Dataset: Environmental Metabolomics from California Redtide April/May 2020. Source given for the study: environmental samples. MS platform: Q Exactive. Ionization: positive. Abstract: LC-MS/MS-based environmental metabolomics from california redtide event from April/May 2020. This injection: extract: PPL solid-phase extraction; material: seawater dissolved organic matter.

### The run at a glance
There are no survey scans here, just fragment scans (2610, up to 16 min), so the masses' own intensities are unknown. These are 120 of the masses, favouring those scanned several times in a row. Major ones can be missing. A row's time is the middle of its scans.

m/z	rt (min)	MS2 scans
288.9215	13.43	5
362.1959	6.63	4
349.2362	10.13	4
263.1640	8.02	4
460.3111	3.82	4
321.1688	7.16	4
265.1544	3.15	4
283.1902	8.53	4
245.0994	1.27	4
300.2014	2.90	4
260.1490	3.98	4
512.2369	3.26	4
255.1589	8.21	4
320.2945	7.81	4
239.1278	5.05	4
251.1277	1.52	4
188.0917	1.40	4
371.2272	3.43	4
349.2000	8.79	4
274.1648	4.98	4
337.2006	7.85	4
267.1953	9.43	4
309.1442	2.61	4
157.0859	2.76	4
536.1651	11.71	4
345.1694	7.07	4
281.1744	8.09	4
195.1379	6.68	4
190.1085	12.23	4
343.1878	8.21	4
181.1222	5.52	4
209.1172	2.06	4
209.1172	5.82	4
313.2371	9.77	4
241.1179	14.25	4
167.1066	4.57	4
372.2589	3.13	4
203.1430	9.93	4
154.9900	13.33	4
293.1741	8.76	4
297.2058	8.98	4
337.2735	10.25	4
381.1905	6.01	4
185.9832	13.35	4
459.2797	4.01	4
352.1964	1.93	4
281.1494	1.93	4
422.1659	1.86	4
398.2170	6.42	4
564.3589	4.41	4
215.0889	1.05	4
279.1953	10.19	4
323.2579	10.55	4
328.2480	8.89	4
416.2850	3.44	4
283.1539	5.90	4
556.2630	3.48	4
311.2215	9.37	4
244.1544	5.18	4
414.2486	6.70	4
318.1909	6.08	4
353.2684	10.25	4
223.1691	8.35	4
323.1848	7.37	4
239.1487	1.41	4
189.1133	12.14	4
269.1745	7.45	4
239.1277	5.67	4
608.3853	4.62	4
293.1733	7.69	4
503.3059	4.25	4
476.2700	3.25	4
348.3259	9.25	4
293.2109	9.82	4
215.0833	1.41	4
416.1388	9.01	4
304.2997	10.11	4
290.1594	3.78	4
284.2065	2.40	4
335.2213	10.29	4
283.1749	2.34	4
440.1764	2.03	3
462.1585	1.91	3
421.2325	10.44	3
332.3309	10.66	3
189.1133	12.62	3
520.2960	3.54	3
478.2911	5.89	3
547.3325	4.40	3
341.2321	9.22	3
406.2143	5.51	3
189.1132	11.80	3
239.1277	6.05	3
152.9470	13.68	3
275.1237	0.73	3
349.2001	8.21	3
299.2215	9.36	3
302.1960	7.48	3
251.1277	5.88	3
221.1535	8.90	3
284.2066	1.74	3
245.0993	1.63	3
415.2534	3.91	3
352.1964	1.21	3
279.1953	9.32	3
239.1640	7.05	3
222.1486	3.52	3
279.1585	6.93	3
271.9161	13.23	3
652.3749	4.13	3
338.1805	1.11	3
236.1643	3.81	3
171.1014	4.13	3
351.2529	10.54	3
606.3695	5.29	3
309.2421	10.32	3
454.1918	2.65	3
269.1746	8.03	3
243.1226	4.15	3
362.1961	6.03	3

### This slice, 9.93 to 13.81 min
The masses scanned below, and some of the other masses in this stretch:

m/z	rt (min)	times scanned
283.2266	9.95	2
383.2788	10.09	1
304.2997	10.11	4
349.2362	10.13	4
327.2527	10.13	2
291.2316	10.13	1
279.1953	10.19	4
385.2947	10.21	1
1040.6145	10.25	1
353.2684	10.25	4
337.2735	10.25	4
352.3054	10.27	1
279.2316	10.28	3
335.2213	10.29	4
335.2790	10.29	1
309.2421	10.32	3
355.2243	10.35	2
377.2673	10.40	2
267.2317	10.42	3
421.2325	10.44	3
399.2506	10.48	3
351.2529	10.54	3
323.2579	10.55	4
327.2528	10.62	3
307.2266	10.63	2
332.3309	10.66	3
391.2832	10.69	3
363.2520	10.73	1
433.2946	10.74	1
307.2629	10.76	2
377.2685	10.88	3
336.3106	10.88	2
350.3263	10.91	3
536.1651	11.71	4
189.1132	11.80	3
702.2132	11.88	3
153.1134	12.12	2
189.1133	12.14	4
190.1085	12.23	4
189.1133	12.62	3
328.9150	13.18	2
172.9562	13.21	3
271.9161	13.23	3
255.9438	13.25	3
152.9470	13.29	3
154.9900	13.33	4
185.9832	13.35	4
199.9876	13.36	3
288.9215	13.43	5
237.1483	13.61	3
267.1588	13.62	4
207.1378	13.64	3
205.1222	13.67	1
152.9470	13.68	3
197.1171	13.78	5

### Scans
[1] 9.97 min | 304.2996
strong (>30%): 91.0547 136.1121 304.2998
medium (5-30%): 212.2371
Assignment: Likely formula C21H38N ([M]+, ion C21H38N+). Likely class: Benzene and substituted derivatives.
Assigned peaks: m/z 91.0547 C7H7+; m/z 136.1121 C9H14N+; m/z 212.2371 C14H30N+ (loss of C7H8); m/z 304.2998 C21H38N+ (precursor)

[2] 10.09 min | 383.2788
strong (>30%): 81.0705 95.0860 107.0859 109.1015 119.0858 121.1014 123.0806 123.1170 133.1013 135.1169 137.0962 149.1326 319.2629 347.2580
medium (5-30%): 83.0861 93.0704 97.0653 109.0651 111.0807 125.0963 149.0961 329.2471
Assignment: Likely formula C22H38O5 ([M+H]+, ion C22H39O5+).
Assigned peaks: m/z 81.0705 C6H9+; m/z 83.0861 C6H11+; m/z 93.0704 C7H9+; m/z 95.0860 C7H11+; m/z 97.0653 C6H9O+; m/z 107.0859 C8H11+; m/z 109.0651 C7H9O+; m/z 109.1015 C8H13+; m/z 111.0807 C7H11O+; m/z 119.0858 C9H11+; m/z 123.1170 C9H15+; m/z 125.0963 C8H13O+; m/z 135.1169 C10H15+; m/z 149.0961 C10H13O+; m/z 149.1326 C11H17+; m/z 347.2580 C22H35O3+ (loss of 2 H2O)

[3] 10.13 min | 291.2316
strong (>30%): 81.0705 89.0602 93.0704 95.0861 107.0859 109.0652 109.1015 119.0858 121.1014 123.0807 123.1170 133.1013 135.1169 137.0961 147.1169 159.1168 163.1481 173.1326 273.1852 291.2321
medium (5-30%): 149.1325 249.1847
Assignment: Ion formula C19H31O2+; adduct and structure open.
Assigned peaks: m/z 81.0705 C6H9+; m/z 93.0704 C7H9+; m/z 95.0861 C7H11+; m/z 107.0859 C8H11+; m/z 109.0652 C7H9O+; m/z 109.1015 C8H13+; m/z 119.0858 C9H11+; m/z 123.1170 C9H15+; m/z 135.1169 C10H15+; m/z 147.1169 C11H15+; m/z 149.1325 C11H17+; m/z 159.1168 C12H15+; m/z 163.1481 C12H19+; m/z 173.1326 C13H17+; m/z 249.1847 C16H25O2+ (loss of C3H6); m/z 291.2321 C19H31O2+ (precursor)

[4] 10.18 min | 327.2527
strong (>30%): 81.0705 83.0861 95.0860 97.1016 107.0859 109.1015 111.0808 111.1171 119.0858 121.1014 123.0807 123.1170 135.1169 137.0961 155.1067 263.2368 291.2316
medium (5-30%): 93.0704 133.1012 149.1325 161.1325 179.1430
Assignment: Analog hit: FA 18:2 | [M+H]+ | delta +46.0055 | +CH2O2. That gives C19H34O4 ([M+H]+). The formula is firmer than the structure.
Assigned peaks: m/z 81.0705 C6H9+; m/z 83.0861 C6H11+; m/z 93.0704 C7H9+; m/z 95.0860 C7H11+; m/z 97.1016 C7H13+; m/z 107.0859 C8H11+; m/z 109.1015 C8H13+; m/z 111.0808 C7H11O+; m/z 111.1171 C8H15+; m/z 119.0858 C9H11+; m/z 123.1170 C9H15+; m/z 135.1169 C10H15+; m/z 149.1325 C11H17+; m/z 155.1067 C9H15O2+; m/z 161.1325 C12H17+; m/z 179.1430 C12H19O+; m/z 263.2368 C18H31O+ (loss of CH2O2 + H2O)

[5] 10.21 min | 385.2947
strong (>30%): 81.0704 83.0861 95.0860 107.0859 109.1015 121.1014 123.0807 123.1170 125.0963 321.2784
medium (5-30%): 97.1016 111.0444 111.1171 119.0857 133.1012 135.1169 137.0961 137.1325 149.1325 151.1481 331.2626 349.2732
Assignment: Likely formula C22H40O5 ([M+H]+, ion C22H41O5+).
Assigned peaks: m/z 81.0704 C6H9+; m/z 83.0861 C6H11+; m/z 95.0860 C7H11+; m/z 97.1016 C7H13+; m/z 107.0859 C8H11+; m/z 109.1015 C8H13+; m/z 111.0444 C6H7O2+; m/z 111.1171 C8H15+; m/z 119.0857 C9H11+; m/z 123.1170 C9H15+; m/z 125.0963 C8H13O+; m/z 135.1169 C10H15+; m/z 137.1325 C10H17+; m/z 149.1325 C11H17+; m/z 151.1481 C11H19+

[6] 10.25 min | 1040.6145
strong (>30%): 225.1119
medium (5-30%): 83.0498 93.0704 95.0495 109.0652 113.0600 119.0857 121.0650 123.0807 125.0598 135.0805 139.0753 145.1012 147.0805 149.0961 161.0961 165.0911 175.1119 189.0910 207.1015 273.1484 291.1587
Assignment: Likely formula C54H86O18 ([M+NH4]+, ion C54H90NO18+).
Assigned peaks: m/z 83.0498 C5H7O+; m/z 93.0704 C7H9+; m/z 95.0495 C6H7O+; m/z 109.0652 C7H9O+; m/z 113.0600 C6H9O2+; m/z 119.0857 C9H11+; m/z 121.0650 C8H9O+; m/z 125.0598 C7H9O2+; m/z 139.0753 C8H11O2+; m/z 147.0805 C10H11O+; m/z 149.0961 C10H13O+; m/z 161.0961 C11H13O+; m/z 165.0911 C10H13O2+; m/z 175.1119 C12H15O+; m/z 189.0910 C12H13O2+; m/z 207.1015 C12H15O3+; m/z 225.1119 C12H17O4+; m/z 273.1484 C17H21O3+

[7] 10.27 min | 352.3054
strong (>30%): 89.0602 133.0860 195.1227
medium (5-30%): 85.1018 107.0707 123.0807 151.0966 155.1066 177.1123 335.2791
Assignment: Likely formula C18H38O5 ([M+NH4]+, ion C18H42NO5+). Likely class: Organooxygen compounds.
Assigned peaks: m/z 85.1018 C6H13+; m/z 107.0707 C4H11O3+; m/z 151.0966 C6H15O4+; m/z 155.1066 C9H15O2+; m/z 195.1227 C8H19O5+
Chance of each structure for C18H38O5 [M+NH4]+: 2-[2-[2-(2-decoxyethoxy)ethoxy]ethoxy]ethanol, CCCCCCCCCCOCCOCCOCCOCCO: 37%; 2-[2-[2-[2-(8-methylnonoxy)ethoxy]ethoxy]ethoxy]ethanol, CC(C)CCCCCCCOCCOCCOCCOCCO: 5%; not listed: 58%

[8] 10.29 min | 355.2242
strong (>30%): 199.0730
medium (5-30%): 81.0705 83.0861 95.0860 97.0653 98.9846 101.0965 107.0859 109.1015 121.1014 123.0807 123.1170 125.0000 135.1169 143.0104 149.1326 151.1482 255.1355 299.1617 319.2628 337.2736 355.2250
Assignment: Likely formula C16H35O6P ([M+H]+, ion C16H36O6P+). Likely class: Organic phosphoric acids and derivatives.
Assigned peaks: m/z 81.0705 C6H9+; m/z 83.0861 C6H11+; m/z 95.0860 C7H11+; m/z 97.0653 C6H9O+; m/z 98.9846 H4O4P+; m/z 101.0965 C6H13O+; m/z 107.0859 C8H11+; m/z 109.1015 C8H13+; m/z 123.1170 C9H15+; m/z 125.0000 C2H6O4P+; m/z 135.1169 C10H15+; m/z 143.0104 C2H8O5P+; m/z 149.1326 C11H17+; m/z 151.1482 C11H19+; m/z 199.0730 C6H16O5P+; m/z 255.1355 C10H24O5P+; m/z 299.1617 C12H28O6P+ (loss of C4H8); m/z 355.2250 C16H36O6P+ (precursor)
Chance of each structure for C16H35O6P [M+H]+: CCCCOCCOP(=O)(OCCCC)OCCOCCCC (in silico): 22%; not listed: 78%

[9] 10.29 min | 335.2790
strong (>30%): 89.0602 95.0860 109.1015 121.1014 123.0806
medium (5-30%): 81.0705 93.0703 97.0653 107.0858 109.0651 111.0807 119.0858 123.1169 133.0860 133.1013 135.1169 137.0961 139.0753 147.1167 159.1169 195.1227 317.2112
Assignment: Comes out with scan 7, and the two masses fit one molecule, C18H38O5, as [M+NH4]+ there and [M+H]+ here. The ion is then C18H39O5+.
Assigned peaks: m/z 81.0705 C6H9+; m/z 93.0703 C7H9+; m/z 95.0860 C7H11+; m/z 97.0653 C6H9O+; m/z 107.0858 C8H11+; m/z 109.0651 C7H9O+; m/z 109.1015 C8H13+; m/z 111.0807 C7H11O+; m/z 119.0858 C9H11+; m/z 123.1169 C9H15+; m/z 135.1169 C10H15+; m/z 139.0753 C8H11O2+; m/z 147.1167 C11H15+; m/z 159.1169 C12H15+; m/z 195.1227 C8H19O5+
Chance of each structure for C18H38O5 [M+H]+: 2-[2-[2-(2-decoxyethoxy)ethoxy]ethoxy]ethanol, CCCCCCCCCCOCCOCCOCCOCCO: 28%; not listed: 72%

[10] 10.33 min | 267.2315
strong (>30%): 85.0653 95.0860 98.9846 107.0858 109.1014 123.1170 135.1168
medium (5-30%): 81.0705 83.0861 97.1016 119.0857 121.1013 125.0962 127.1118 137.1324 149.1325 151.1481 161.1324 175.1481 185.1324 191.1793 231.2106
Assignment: Ion formula C17H31O2+; adduct and structure open.
Assigned peaks: m/z 81.0705 C6H9+; m/z 83.0861 C6H11+; m/z 85.0653 C5H9O+; m/z 95.0860 C7H11+; m/z 97.1016 C7H13+; m/z 107.0858 C8H11+; m/z 109.1014 C8H13+; m/z 119.0857 C9H11+; m/z 123.1170 C9H15+; m/z 125.0962 C8H13O+; m/z 127.1118 C8H15O+; m/z 135.1168 C10H15+; m/z 137.1324 C10H17+; m/z 149.1325 C11H17+; m/z 151.1481 C11H19+; m/z 191.1793 C14H23+ (loss of C3H8O2); m/z 231.2106 C17H27+ (loss of 2 H2O)

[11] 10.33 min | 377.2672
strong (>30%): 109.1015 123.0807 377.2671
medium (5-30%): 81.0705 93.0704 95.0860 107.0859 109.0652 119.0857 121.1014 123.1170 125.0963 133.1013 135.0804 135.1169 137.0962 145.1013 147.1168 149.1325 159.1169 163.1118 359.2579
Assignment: Level 3: related to the [M+H]+ ion of 5-(1,2,4a,5-tetramethyl-7-oxo-3,4,8,8a-tetrahydro-2H-naphthalen-1-yl)-3-methylpentanoic acid, CC1=CC(=O)CC2C1(C)CCC(C)C2(C)CCC(C)CC(=O)O, with +C3H4O (+56.0262 Da). Ion C23H37O4+, neutral C23H36O4. The link is tentative.
Assigned peaks: m/z 81.0705 C6H9+; m/z 93.0704 C7H9+; m/z 95.0860 C7H11+; m/z 107.0859 C8H11+; m/z 109.0652 C7H9O+; m/z 109.1015 C8H13+; m/z 119.0857 C9H11+; m/z 123.1170 C9H15+; m/z 125.0963 C8H13O+; m/z 135.1169 C10H15+; m/z 147.1168 C11H15+; m/z 149.1325 C11H17+; m/z 159.1169 C12H15+; m/z 163.1118 C11H15O+; m/z 377.2671 C23H37O4+ (precursor)

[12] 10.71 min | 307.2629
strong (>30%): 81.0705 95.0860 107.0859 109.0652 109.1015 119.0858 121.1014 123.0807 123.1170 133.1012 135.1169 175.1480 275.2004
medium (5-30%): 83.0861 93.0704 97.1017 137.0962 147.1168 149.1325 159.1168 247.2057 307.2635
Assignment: Ion formula C20H35O2+; adduct and structure open.
Assigned peaks: m/z 81.0705 C6H9+; m/z 83.0861 C6H11+; m/z 93.0704 C7H9+; m/z 95.0860 C7H11+; m/z 97.1017 C7H13+; m/z 107.0859 C8H11+; m/z 109.0652 C7H9O+; m/z 109.1015 C8H13+; m/z 119.0858 C9H11+; m/z 123.1170 C9H15+; m/z 135.1169 C10H15+; m/z 147.1168 C11H15+; m/z 149.1325 C11H17+; m/z 159.1168 C12H15+; m/z 175.1480 C13H19+; m/z 247.2057 C17H27O+ (loss of C3H8O); m/z 307.2635 C20H35O2+ (precursor)

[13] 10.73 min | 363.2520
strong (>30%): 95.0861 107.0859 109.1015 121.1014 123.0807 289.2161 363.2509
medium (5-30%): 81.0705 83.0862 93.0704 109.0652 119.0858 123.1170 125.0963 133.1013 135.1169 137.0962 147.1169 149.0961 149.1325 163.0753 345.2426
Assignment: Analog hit: 6-Oxocativic acid | CC1=CC(=O)C2C(C)(C)CCCC2(C)C1CCC(C)CC(=O)O | [M+H]+ | delta +42.0106 | +C2H2O. Ion C22H35O4+, neutral C22H34O4. The scaffold is a hypothesis.
Assigned peaks: m/z 81.0705 C6H9+; m/z 83.0862 C6H11+; m/z 93.0704 C7H9+; m/z 95.0861 C7H11+; m/z 107.0859 C8H11+; m/z 109.0652 C7H9O+; m/z 109.1015 C8H13+; m/z 119.0858 C9H11+; m/z 123.1170 C9H15+; m/z 125.0963 C8H13O+; m/z 135.1169 C10H15+; m/z 147.1169 C11H15+; m/z 149.0961 C10H13O+; m/z 149.1325 C11H17+; m/z 163.0753 C10H11O2+; m/z 345.2426 C22H33O3+ (loss of H2O); m/z 363.2509 C22H35O4+ (precursor)

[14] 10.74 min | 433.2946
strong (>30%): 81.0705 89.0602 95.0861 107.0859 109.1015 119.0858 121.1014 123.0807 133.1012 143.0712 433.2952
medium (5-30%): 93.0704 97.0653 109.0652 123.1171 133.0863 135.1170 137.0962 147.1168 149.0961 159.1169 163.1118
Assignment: Ion formula probably C26H41O5+.
Assigned peaks: m/z 81.0705 C6H9+; m/z 93.0704 C7H9+; m/z 95.0861 C7H11+; m/z 97.0653 C6H9O+; m/z 107.0859 C8H11+; m/z 109.0652 C7H9O+; m/z 109.1015 C8H13+; m/z 119.0858 C9H11+; m/z 123.1171 C9H15+; m/z 135.1170 C10H15+; m/z 143.0712 C7H11O3+; m/z 147.1168 C11H15+; m/z 149.0961 C10H13O+; m/z 159.1169 C12H15+; m/z 163.1118 C11H15O+; m/z 433.2952 C26H41O5+ (precursor)

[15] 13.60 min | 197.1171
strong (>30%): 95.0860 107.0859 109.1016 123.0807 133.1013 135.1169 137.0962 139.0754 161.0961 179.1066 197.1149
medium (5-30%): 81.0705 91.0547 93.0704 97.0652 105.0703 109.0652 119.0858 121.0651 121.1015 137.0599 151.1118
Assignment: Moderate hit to Loliolide, CC1(C)CC(O)CC2(C)OC(=O)C=C12; C11H16O3 as [M+H]+. The formula is firmer than the structure. Class: Benzofurans.
Assigned peaks: m/z 81.0705 C6H9+; m/z 91.0547 C7H7+; m/z 93.0704 C7H9+; m/z 95.0860 C7H11+; m/z 105.0703 C8H9+ (loss of C3H8O3); m/z 107.0859 C8H11+ (loss of C3H6O3); m/z 109.0652 C7H9O+ (loss of C4H8O2); m/z 109.1016 C8H13+ (loss of C3H4O3); m/z 119.0858 C9H11+ (loss of C2H6O3); m/z 121.0651 C8H9O+ (loss of C3H8O2); m/z 135.1169 C10H15+ (loss of CH2O3); m/z 137.0599 C8H9O2+ (loss of C3H8O); m/z 151.1118 C10H15O+ (loss of CH2O2); m/z 161.0961 C11H13O+ (loss of 2 H2O); m/z 179.1066 C11H15O2+ (loss of H2O)

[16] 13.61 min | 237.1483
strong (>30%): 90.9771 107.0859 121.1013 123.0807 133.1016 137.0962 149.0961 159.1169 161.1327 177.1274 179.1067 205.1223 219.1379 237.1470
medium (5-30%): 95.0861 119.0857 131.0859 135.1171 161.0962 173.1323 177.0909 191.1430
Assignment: Level 3: related to the [M+H-H2O]+ ion of Walleminone, C=C1CC(O)C(O)C(C)C(=O)CC2C1CC2(C)C, with +O -CH2 (+1.9793 Da). Ion formula C14H21O3+. The link is tentative.
Assigned peaks: m/z 95.0861 C7H11+; m/z 107.0859 C8H11+; m/z 119.0857 C9H11+; m/z 131.0859 C10H11+; m/z 135.1171 C10H15+; m/z 149.0961 C10H13O+ (loss of C4H8O2); m/z 159.1169 C12H15+ (loss of C2H6O3); m/z 161.0962 C11H13O+ (loss of C3H8O2); m/z 161.1327 C12H17+ (loss of C2H4O3); m/z 173.1323 C13H17+ (loss of CH2O2 + H2O); m/z 177.0909 C11H13O2+ (loss of C3H8O); m/z 177.1274 C12H17O+ (loss of C2H4O2); m/z 179.1067 C11H15O2+ (loss of C3H6O); m/z 191.1430 C13H19O+ (loss of CH2O2); m/z 219.1379 C14H19O2+ (loss of H2O); m/z 237.1470 C14H21O3+ (precursor)

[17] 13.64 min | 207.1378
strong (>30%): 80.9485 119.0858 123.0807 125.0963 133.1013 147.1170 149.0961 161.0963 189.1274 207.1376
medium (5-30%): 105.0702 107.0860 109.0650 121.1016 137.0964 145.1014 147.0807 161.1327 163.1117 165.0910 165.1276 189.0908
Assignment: Ion formula C13H19O2+; adduct and structure open.
Assigned peaks: m/z 105.0702 C8H9+; m/z 107.0860 C8H11+; m/z 109.0650 C7H9O+ (loss of C6H10O); m/z 119.0858 C9H11+ (loss of C4H8O2); m/z 125.0963 C8H13O+ (loss of C5H6O); m/z 147.0807 C10H11O+ (loss of C3H8O); m/z 147.1170 C11H15+ (loss of C2H4O2); m/z 149.0961 C10H13O+ (loss of C3H6O); m/z 161.0963 C11H13O+ (loss of C2H6O); m/z 161.1327 C12H17+ (loss of CH2O2); m/z 163.1117 C11H15O+ (loss of C2H4O); m/z 165.0910 C10H13O2+ (loss of C3H6); m/z 165.1276 C11H17O+ (loss of C2H2O); m/z 189.1274 C13H17O+ (loss of H2O); m/z 207.1376 C13H19O2+ (precursor)

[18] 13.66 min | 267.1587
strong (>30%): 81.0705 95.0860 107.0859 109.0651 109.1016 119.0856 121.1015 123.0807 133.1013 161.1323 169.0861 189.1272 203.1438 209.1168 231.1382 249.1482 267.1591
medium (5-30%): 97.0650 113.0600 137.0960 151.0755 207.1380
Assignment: Ion formula C15H23O4+; adduct and structure open.
Assigned peaks: m/z 81.0705 C6H9+; m/z 95.0860 C7H11+; m/z 97.0650 C6H9O+; m/z 107.0859 C8H11+; m/z 109.0651 C7H9O+; m/z 109.1016 C8H13+; m/z 113.0600 C6H9O2+; m/z 119.0856 C9H11+; m/z 151.0755 C9H11O2+; m/z 161.1323 C12H17+; m/z 169.0861 C9H13O3+ (loss of C6H10O); m/z 189.1272 C13H17O+ (loss of C2H6O3); m/z 203.1438 C14H19O+ (loss of CH2O2 + H2O); m/z 207.1380 C13H19O2+ (loss of C2H4O2); m/z 231.1382 C15H19O2+ (loss of 2 H2O); m/z 267.1591 C15H23O4+ (precursor)
Chance of each structure: CC1=COC2OC3(C)CCC4C(C)CCC1C24OO3 as [M+H]+: 7%; Dihydroartemisinin, CC1CCC2C(C)C(O)OC3OC4(C)CCC1C32OO4 as [M+H-H2O]+: 5%; not listed: 88%

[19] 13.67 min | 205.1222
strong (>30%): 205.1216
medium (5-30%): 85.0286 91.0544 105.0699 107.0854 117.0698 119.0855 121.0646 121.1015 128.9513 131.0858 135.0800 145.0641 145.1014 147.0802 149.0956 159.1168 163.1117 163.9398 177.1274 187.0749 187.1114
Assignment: Ion formula C13H17O2+; adduct and structure open.
Assigned peaks: m/z 85.0286 C4H5O2+; m/z 91.0544 C7H7+; m/z 105.0699 C8H9+; m/z 107.0854 C8H11+ (loss of C5H6O2); m/z 117.0698 C9H9+ (loss of C4H8O2); m/z 119.0855 C9H11+ (loss of C4H6O2); m/z 121.0646 C8H9O+ (loss of C5H8O); m/z 131.0858 C10H11+ (loss of C3H6O2); m/z 147.0802 C10H11O+ (loss of C3H6O); m/z 149.0956 C10H13O+ (loss of C3H4O); m/z 159.1168 C12H15+ (loss of CH2O2); m/z 163.1117 C11H15O+ (loss of C2H2O); m/z 177.1274 C12H17O+ (loss of CO); m/z 187.1114 C13H15O+ (loss of H2O); m/z 205.1216 C13H17O2+ (precursor)

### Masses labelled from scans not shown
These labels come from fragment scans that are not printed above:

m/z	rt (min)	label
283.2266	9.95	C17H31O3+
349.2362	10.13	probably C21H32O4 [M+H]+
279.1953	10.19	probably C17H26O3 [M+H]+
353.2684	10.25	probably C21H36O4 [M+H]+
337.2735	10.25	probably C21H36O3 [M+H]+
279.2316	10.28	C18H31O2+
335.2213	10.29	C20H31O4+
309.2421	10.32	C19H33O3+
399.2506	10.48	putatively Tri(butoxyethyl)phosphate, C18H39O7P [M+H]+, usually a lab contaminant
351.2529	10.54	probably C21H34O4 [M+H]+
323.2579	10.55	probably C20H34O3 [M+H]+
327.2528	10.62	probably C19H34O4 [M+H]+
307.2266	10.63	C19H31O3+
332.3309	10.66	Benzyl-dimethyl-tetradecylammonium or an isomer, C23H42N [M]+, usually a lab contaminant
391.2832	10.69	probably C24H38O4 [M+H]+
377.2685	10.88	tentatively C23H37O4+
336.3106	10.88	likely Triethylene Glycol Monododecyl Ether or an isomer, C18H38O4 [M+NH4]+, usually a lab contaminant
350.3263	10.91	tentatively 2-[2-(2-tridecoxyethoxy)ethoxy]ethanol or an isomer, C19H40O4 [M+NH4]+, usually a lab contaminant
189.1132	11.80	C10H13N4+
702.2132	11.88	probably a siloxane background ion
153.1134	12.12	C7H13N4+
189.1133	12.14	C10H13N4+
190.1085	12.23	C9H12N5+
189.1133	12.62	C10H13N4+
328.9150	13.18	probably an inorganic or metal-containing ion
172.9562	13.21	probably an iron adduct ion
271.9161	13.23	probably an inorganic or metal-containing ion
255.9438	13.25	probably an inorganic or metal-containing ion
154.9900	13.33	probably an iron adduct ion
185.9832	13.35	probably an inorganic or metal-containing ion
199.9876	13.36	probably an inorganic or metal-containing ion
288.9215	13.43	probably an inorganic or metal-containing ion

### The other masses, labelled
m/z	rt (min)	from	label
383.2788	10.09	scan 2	probably C22H38O5 [M+H]+
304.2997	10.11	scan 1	probably C21H38N [M]+
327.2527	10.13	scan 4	probably C19H34O4 [M+H]+
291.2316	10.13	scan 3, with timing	probably [M+H-2H2O]+ of the molecule that gives 327.2527 (C19H34O4)
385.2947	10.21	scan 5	probably C22H40O5 [M+H]+
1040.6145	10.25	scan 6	probably C54H86O18 [M+NH4]+
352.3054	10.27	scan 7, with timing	probably [M+NH4]+ of the molecule that gives 335.2790 (C18H38O5)
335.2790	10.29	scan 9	probably C18H38O5 [M+H]+
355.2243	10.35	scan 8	probably C16H35O6P [M+H]+
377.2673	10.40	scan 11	probably C23H36O4 [M+H]+
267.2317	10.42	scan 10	C17H31O2+
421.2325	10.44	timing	probably [M+Na]+ of the molecule that gives 399.2506 (putatively Tri(butoxyethyl)phosphate), usually a lab contaminant
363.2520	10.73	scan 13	probably C22H34O4 [M+H]+
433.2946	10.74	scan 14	tentatively C26H41O5+
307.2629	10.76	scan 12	C20H35O2+
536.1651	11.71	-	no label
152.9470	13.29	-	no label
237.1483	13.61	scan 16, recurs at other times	C14H21O3+ (perhaps background, or a peak's tail)
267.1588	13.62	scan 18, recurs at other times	C15H23O4+ (perhaps background, or a peak's tail)
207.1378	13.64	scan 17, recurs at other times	C13H19O2+ (perhaps background, or a peak's tail)
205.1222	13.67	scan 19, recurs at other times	C13H17O2+ (perhaps background, or a peak's tail)
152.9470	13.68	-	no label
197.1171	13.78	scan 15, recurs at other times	tentatively Loliolide or an isomer, C11H16O3 [M+H]+ (perhaps background, or a peak's tail)

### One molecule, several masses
- At 10.13 min, 2 masses probably come from one molecule, C19H34O4: 327.2527 [M+H]+ and 291.2316 [M+H-2H2O]+.
- At 10.29 min, 2 masses probably come from one molecule, C18H38O5: 335.2790 [M+H]+ and 352.3054 [M+NH4]+.
- At 10.48 min, 2 masses probably come from one molecule, putatively Tri(butoxyethyl)phosphate (C18H39O7P), usually a lab contaminant: 399.2506 [M+H]+ and 421.2325 [M+Na]+.